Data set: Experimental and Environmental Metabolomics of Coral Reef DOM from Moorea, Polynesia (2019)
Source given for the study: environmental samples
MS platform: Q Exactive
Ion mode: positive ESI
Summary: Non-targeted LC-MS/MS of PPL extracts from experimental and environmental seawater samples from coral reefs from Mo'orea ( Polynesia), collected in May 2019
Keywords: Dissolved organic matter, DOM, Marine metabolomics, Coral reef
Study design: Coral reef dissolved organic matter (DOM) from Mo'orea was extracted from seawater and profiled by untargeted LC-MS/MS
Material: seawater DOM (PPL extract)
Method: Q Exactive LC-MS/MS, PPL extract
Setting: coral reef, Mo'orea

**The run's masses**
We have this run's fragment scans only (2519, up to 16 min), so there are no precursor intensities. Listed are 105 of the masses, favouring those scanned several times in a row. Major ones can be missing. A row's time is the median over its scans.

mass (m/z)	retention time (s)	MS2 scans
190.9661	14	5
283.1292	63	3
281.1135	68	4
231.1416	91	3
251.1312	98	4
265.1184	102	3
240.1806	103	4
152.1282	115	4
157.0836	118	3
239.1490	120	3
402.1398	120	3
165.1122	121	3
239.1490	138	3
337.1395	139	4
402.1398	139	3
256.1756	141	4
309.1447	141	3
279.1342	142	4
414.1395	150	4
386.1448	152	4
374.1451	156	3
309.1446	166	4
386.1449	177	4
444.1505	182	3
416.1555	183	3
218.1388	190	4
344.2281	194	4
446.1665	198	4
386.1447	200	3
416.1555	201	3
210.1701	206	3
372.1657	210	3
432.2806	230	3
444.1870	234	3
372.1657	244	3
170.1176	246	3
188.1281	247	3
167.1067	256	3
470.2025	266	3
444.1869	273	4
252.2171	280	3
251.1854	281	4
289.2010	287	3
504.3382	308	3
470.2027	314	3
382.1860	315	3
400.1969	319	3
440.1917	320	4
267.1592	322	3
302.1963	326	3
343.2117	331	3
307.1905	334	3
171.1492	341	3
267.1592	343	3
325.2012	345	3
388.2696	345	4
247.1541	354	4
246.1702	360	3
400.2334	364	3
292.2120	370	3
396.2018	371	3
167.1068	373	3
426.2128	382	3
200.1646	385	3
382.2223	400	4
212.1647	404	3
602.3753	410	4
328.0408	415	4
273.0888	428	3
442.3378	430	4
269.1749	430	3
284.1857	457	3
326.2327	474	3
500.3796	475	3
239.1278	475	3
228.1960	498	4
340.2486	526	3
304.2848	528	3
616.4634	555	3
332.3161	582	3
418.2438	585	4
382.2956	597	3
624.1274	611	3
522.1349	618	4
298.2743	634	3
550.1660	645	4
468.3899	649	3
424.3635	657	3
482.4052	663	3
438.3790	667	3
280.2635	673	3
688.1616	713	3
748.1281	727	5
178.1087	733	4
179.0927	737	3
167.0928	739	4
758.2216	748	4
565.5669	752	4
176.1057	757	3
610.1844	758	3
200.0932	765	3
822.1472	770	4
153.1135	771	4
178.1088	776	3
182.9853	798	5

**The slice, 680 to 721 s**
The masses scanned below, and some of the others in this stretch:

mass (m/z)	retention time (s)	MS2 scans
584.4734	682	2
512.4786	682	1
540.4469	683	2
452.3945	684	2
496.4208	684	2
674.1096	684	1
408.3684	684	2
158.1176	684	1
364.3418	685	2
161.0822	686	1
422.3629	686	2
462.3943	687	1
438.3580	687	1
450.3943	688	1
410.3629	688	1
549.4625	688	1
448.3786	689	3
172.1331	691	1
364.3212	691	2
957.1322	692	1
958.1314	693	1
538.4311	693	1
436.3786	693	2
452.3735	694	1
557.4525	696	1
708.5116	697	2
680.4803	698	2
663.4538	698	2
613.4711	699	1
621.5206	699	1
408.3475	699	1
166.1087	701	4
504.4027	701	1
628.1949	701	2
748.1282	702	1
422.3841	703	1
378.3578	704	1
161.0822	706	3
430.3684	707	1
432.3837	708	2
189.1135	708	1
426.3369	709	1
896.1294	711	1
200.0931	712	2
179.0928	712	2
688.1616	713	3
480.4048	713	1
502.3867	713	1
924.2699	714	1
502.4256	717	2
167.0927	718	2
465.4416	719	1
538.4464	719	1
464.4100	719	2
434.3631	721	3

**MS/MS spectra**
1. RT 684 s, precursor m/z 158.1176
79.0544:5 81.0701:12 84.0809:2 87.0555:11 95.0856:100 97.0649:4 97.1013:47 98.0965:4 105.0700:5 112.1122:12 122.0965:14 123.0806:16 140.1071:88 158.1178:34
Ion formula C8H16NO2+; adduct and structure open.
Annotated peaks:
  79.0544: C6H7+
  81.0701: C6H9+ (loss of C2H7NO2)
  95.0856: C7H11+ (loss of CH5NO2)
  97.0649: C6H9O+ (loss of C2H7NO)
  97.1013: C7H13+ (loss of CH3NO2)
  105.0700: C8H9+ (loss of 2 H2O + NH3)
  112.1122: C7H14N+ (loss of CH2O2)
  122.0965: C8H12N+ (loss of 2 H2O)
  123.0806: C8H11O+ (loss of H2O + NH3)
  140.1071: C8H14NO+ (loss of H2O)
  158.1178: C8H16NO2+ (precursor)

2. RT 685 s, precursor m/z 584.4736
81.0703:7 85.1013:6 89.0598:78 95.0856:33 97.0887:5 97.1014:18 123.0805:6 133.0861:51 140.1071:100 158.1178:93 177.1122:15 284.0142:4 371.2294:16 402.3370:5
Ion formula C30H66NO9+; adduct and structure open. Class: Organooxygen compounds.
Annotated peaks:
  81.0703: C6H9+
  85.1013: C6H13+
  89.0598: C4H9O2+
  95.0856: C7H11+
  97.1014: C7H13+
  123.0805: C8H11O+
  133.0861: C6H13O3+
  158.1178: C8H16NO2+
  177.1122: C8H17O4+

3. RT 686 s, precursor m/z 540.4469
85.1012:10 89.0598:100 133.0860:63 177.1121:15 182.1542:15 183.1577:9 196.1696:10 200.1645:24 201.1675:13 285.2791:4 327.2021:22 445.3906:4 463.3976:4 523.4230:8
Ion formula C28H62NO8+; adduct and structure open.
Annotated peaks:
  85.1012: C6H13+
  182.1542: C11H20NO+
  196.1696: C12H22NO+
  200.1645: C11H22NO2+
  285.2791: C18H37O2+
  327.2021: C14H31O8+

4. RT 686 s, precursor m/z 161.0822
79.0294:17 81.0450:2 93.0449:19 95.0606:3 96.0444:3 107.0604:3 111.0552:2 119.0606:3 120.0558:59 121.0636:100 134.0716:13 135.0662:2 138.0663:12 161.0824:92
Ion formula C8H9N4+; adduct and structure open.
Annotated peaks:
  79.0294: C4H3N2+ (loss of C4H6N2)
  93.0449: C5H5N2+ (loss of C3H4N2)
  120.0558: C6H6N3+ (loss of C2H3N)
  121.0636: C6H7N3+•
  134.0716: C7H8N3+ (loss of HCN)
  161.0824: C8H9N4+ (precursor)

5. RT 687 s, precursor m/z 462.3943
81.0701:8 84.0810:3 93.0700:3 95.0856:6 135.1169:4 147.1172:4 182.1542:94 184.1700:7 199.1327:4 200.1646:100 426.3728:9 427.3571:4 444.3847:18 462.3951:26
Ion formula C29H52NO3+; adduct and structure open.
Annotated peaks:
  81.0701: C6H9+
  95.0856: C7H11+
  182.1542: C11H20NO+
  184.1700: C11H22NO+
  200.1646: C11H22NO2+
  426.3728: C29H48NO+ (loss of 2 H2O)
  444.3847: C29H50NO2+ (loss of H2O)
  462.3951: C29H52NO3+ (precursor)

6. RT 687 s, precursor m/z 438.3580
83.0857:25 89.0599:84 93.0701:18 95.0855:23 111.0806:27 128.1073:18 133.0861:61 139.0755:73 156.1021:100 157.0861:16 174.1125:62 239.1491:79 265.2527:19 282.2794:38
Likely formula C26H47NO4 ([M+H]+, ion C26H48NO4+).
Annotated peaks:
  83.0857: C6H11+
  93.0701: C7H9+
  95.0855: C7H11+
  111.0806: C7H11O+
  128.1073: C7H14NO+
  139.0755: C8H11O2+
  156.1021: C8H14NO2+
  157.0861: C8H13O3+
  174.1125: C8H16NO3+
  265.2527: C18H33O+
  282.2794: C18H36NO+

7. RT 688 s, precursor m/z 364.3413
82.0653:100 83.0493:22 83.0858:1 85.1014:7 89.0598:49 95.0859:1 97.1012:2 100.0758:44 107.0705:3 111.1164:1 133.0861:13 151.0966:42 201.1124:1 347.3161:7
Ion formula C20H46NO4+; adduct and structure open.
Annotated peaks:
  83.0493: C5H7O+
  85.1014: C6H13+
  151.0966: C6H15O4+
  347.3161: C20H43O4+ (loss of NH3)

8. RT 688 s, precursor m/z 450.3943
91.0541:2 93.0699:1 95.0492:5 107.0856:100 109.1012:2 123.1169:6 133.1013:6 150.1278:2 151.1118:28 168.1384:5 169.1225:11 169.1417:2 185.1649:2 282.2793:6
Ion formula probably C28H52NO3+.
Annotated peaks:
  95.0492: C6H7O+
  107.0856: C8H11+
  123.1169: C9H15+
  133.1013: C10H13+
  151.1118: C10H15O+
  168.1384: C10H18NO+
  169.1225: C10H17O2+
  282.2793: C18H36NO+

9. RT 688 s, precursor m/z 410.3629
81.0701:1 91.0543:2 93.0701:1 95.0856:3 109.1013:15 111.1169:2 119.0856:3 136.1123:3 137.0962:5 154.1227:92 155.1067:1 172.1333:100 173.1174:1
Likely formula C25H47NO3 ([M+H]+, ion C25H48NO3+).
Annotated peaks:
  109.1013: C8H13+
  137.0962: C9H13O+
  154.1227: C9H16NO+
  172.1333: C9H18NO2+
Structure candidates for C25H47NO3 [M+H]+, most likely first:
  CCCCCCCCCCCCCCCC(=O)NCC1(CC(=O)O)CCCCC1 (in silico), p=0.15
  2-(hexadecanoylamino)-6-methyl-5-methylideneheptanoic acid, C=C(CCC(NC(=O)CCCCCCCCCCCCCCC)C(=O)O)C(C)C, p=0.05
  something else, p=0.80

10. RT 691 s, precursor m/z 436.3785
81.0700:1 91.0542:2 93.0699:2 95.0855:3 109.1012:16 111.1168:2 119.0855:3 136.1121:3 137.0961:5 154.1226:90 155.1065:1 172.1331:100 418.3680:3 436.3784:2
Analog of FA 18:1 amide of gamma-aminobutyric acid; mass difference +68.0626, +C5H8. Ion C27H50NO3+, neutral C27H49NO3. The scaffold is a hypothesis.
Annotated peaks:
  81.0700: C6H9+
  93.0699: C7H9+
  95.0855: C7H11+
  109.1012: C8H13+
  137.0961: C9H13O+
  154.1226: C9H16NO+
  155.1065: C9H15O2+
  172.1331: C9H18NO2+
  436.3784: C27H50NO3+ (precursor)

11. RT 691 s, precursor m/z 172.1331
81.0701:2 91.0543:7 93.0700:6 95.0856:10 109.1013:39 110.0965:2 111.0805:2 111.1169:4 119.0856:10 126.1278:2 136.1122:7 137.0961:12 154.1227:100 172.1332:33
Neutral formula C9H17NO2 ([M+H]+); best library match gabapentin, SMILES NCC1(CC(=O)O)CCCCC1.
Annotated peaks:
  81.0701: C6H9+ (loss of C3H9NO2)
  91.0543: C7H7+
  93.0700: C7H9+
  95.0856: C7H11+ (loss of C2H7NO2)
  109.1013: C8H13+ (loss of CH5NO2)
  110.0965: C7H12N+ (loss of C2H6O2)
  119.0856: C9H11+ (loss of 2 H2O + NH3)
  126.1278: C8H16N+ (loss of CH2O2)
  136.1122: C9H14N+ (loss of 2 H2O)
  137.0961: C9H13O+ (loss of H2O + NH3)
  154.1227: C9H16NO+ (loss of H2O)
  172.1332: C9H18NO2+ (precursor)

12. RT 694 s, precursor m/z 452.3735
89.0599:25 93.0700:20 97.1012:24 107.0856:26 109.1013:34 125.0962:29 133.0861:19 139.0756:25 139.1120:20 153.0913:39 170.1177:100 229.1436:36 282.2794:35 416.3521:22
Ion formula C27H50NO4+; adduct and structure open.
Annotated peaks:
  93.0700: C7H9+
  97.1012: C7H13+
  107.0856: C8H11+
  109.1013: C8H13+
  125.0962: C8H13O+
  139.0756: C8H11O2+
  139.1120: C9H15O+
  153.0913: C9H13O2+
  170.1177: C9H16NO2+
  229.1436: C12H21O4+
  282.2794: C18H36NO+
  416.3521: C27H46NO2+ (loss of 2 H2O)

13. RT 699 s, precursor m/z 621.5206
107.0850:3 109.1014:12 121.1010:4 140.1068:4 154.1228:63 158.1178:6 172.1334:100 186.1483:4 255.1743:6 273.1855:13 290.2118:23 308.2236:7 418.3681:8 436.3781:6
Precursor ion composition C37H69N2O5+; no structure assigned.
Annotated peaks:
  109.1014: C8H13+
  121.1010: C9H13+
  140.1068: C8H14NO+
  154.1228: C9H16NO+
  158.1178: C8H16NO2+
  172.1334: C9H18NO2+
  186.1483: C10H20NO2+
  255.1743: C18H23O+
  273.1855: C18H25O2+
  290.2118: C18H28NO2+
  418.3681: C27H48NO2+
  436.3781: C27H50NO3+

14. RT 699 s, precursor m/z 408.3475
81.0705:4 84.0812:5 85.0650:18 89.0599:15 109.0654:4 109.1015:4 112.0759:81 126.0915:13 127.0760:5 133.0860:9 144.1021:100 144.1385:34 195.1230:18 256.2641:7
Ion formula C25H46NO3+; adduct and structure open.
Annotated peaks:
  84.0812: C5H10N+
  85.0650: C5H9O+
  109.1015: C8H13+
  112.0759: C6H10NO+
  126.0915: C7H12NO+
  127.0760: C7H11O2+
  144.1021: C7H14NO2+
  144.1385: C8H18NO+
  256.2641: C16H34NO+

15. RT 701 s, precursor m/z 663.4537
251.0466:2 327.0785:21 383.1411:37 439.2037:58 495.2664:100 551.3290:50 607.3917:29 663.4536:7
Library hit: Tris(2,4-di-tert-butylphenyl)phosphate; C42H63O4P; [M+H]+; CC(C)(C)c1ccc(OP(=O)(Oc2ccc(C(C)(C)C)cc2C(C)(C)C)Oc2ccc(C(C)(C)C)cc2C(C)(C)C)c(C(C)(C)C)c1.
Annotated peaks:
  383.1411: C22H24O4P+
  439.2037: C26H32O4P+
  495.2664: C30H40O4P+
  551.3290: C34H48O4P+
  607.3917: C38H56O4P+ (loss of C4H8)
  663.4536: C42H64O4P+ (precursor)

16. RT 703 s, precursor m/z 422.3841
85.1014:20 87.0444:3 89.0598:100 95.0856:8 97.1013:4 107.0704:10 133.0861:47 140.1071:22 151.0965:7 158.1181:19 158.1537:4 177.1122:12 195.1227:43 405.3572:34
Ion formula C23H52NO5+; adduct and structure open. Class: Organooxygen compounds.
Annotated peaks:
  85.1014: C6H13+
  95.0856: C7H11+
  97.1013: C7H13+
  107.0704: C4H11O3+
  151.0965: C6H15O4+
  158.1181: C8H16NO2+
  158.1537: C9H20NO+
  195.1227: C8H19O5+
  405.3572: C23H49O5+ (loss of NH3)

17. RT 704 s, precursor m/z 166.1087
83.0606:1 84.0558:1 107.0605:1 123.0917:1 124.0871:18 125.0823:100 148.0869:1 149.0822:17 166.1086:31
Ion formula C7H12N5+; adduct and structure open.
Annotated peaks:
  124.0871: C6H10N3+ (loss of CH2N2)
  125.0823: C5H9N4+ (loss of C2H3N)
  149.0822: C7H9N4+ (loss of NH3)
  166.1086: C7H12N5+ (precursor)

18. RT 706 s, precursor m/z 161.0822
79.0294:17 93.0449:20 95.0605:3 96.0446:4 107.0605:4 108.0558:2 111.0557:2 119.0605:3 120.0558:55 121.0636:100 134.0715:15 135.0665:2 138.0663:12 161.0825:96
Ion formula C8H9N4+; adduct and structure open.
Annotated peaks:
  79.0294: C4H3N2+ (loss of C4H6N2)
  93.0449: C5H5N2+ (loss of C3H4N2)
  120.0558: C6H6N3+ (loss of C2H3N)
  121.0636: C6H7N3+•
  134.0715: C7H8N3+ (loss of HCN)
  161.0825: C8H9N4+ (precursor)

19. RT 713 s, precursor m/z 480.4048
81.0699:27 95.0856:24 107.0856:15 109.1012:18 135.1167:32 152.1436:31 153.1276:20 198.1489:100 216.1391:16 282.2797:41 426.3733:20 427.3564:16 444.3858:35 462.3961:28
Ion formula C29H54NO4+; adduct and structure open.
Annotated peaks:
  81.0699: C6H9+
  95.0856: C7H11+
  107.0856: C8H11+
  109.1012: C8H13+
  135.1167: C10H15+
  152.1436: C10H18N+
  153.1276: C10H17O+
  198.1489: C11H20NO2+
  216.1391: C14H18NO+
  282.2797: C18H36NO+
  426.3733: C29H48NO+ (loss of 3 H2O)
  427.3564: C29H47O2+ (loss of 2 H2O + NH3)

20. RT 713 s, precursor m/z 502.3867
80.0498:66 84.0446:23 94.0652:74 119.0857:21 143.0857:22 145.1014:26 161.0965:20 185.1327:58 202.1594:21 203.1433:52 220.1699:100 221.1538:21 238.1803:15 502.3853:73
Likely formula C29H53NO4 ([M+Na]+, ion C29H53NNaO4+). Another ion of the same compound would help confirm this.
Annotated peaks:
  80.0498: C5H6N+
  84.0446: C4H6NO+
  94.0652: C6H8N+
  119.0857: C9H11+
  143.0857: C11H11+
  145.1014: C11H13+
  161.0965: C11H13O+
  185.1327: C14H17+
  202.1594: C14H20N+
  203.1433: C14H19O+
  220.1699: C14H22NO+
  221.1538: C14H21O2+
  238.1803: C14H24NO2+
  502.3853: C29H53NNaO4+ (precursor)

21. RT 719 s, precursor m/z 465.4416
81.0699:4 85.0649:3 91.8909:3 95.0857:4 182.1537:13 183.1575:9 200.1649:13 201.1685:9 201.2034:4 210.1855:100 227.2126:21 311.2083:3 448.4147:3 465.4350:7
Ion formula C29H57N2O2+; adduct and structure open.
Annotated peaks:
  81.0699: C6H9+
  95.0857: C7H11+
  182.1537: C11H20NO+
  200.1649: C11H22NO2+
  210.1855: C13H24NO+
  227.2126: C13H27N2O+

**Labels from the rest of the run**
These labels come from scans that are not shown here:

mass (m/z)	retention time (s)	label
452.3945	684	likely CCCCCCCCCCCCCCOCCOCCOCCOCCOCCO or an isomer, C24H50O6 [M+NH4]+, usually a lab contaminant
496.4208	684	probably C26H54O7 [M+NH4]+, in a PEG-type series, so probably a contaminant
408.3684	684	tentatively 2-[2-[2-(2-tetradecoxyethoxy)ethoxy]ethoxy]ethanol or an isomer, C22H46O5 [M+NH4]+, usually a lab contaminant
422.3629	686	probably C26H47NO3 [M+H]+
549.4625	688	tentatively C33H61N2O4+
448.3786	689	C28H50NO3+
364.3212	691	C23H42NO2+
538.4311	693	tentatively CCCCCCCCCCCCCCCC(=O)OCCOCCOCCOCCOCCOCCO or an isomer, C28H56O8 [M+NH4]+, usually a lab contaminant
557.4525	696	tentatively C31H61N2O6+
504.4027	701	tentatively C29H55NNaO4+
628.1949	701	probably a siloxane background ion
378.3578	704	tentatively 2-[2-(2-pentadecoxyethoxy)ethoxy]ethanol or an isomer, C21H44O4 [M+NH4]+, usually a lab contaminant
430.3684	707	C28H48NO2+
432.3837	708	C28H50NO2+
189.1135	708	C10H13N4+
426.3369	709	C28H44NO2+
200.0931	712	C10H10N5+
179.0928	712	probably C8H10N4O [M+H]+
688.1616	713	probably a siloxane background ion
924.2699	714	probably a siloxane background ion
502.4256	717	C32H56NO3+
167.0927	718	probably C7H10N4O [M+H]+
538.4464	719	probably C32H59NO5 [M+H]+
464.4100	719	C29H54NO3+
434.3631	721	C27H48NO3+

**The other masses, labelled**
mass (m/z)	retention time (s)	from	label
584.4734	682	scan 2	C30H66NO9+, in a PEG-type series, so probably a contaminant
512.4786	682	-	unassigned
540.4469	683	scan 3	C28H62NO8+, in a PEG-type series, so probably a contaminant
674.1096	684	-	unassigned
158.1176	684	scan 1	C8H16NO2+
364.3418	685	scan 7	C20H46NO4+, in a PEG-type series, so probably a contaminant
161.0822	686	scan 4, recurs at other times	C8H9N4+ (perhaps background, or a peak's tail)
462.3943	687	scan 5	C29H52NO3+
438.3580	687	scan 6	probably C26H47NO4 [M+H]+
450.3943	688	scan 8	tentatively C28H52NO3+
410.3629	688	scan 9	probably C25H47NO3 [M+H]+
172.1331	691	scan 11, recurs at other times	putatively gabapentin, C9H17NO2 [M+H]+ (perhaps background, or a peak's tail)
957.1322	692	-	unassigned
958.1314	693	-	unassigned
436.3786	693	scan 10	C27H50NO3+
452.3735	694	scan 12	C27H50NO4+
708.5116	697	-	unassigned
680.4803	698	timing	probably [M+NH4]+ of the molecule that gives 663.4538 (putatively Tris(2,4-di-tert-butylphenyl)phosphate), usually a lab contaminant
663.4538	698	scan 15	putatively Tris(2,4-di-tert-butylphenyl)phosphate, C42H63O4P [M+H]+, usually a lab contaminant
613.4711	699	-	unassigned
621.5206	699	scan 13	C37H69N2O5+
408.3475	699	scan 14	C25H46NO3+
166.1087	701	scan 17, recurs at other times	C7H12N5+ (perhaps background, or a peak's tail)
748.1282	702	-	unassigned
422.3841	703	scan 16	C23H52NO5+
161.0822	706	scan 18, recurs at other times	C8H9N4+ (perhaps background, or a peak's tail)
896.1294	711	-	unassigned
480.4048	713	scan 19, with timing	probably [M+H]+ of the molecule that gives 502.3867 (C29H53NO4)
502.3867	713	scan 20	probably C29H53NO4 [M+Na]+
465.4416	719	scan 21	C29H57N2O2+

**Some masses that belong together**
- At 698 s, 2 masses probably come from one molecule, putatively Tris(2,4-di-tert-butylphenyl)phosphate (C42H63O4P), usually a lab contaminant: 663.4538 [M+H]+ and 680.4803 [M+NH4]+.
- At 713 s, 2 masses probably come from one molecule, C29H53NO4: 502.3867 [M+Na]+ and 480.4048 [M+H]+.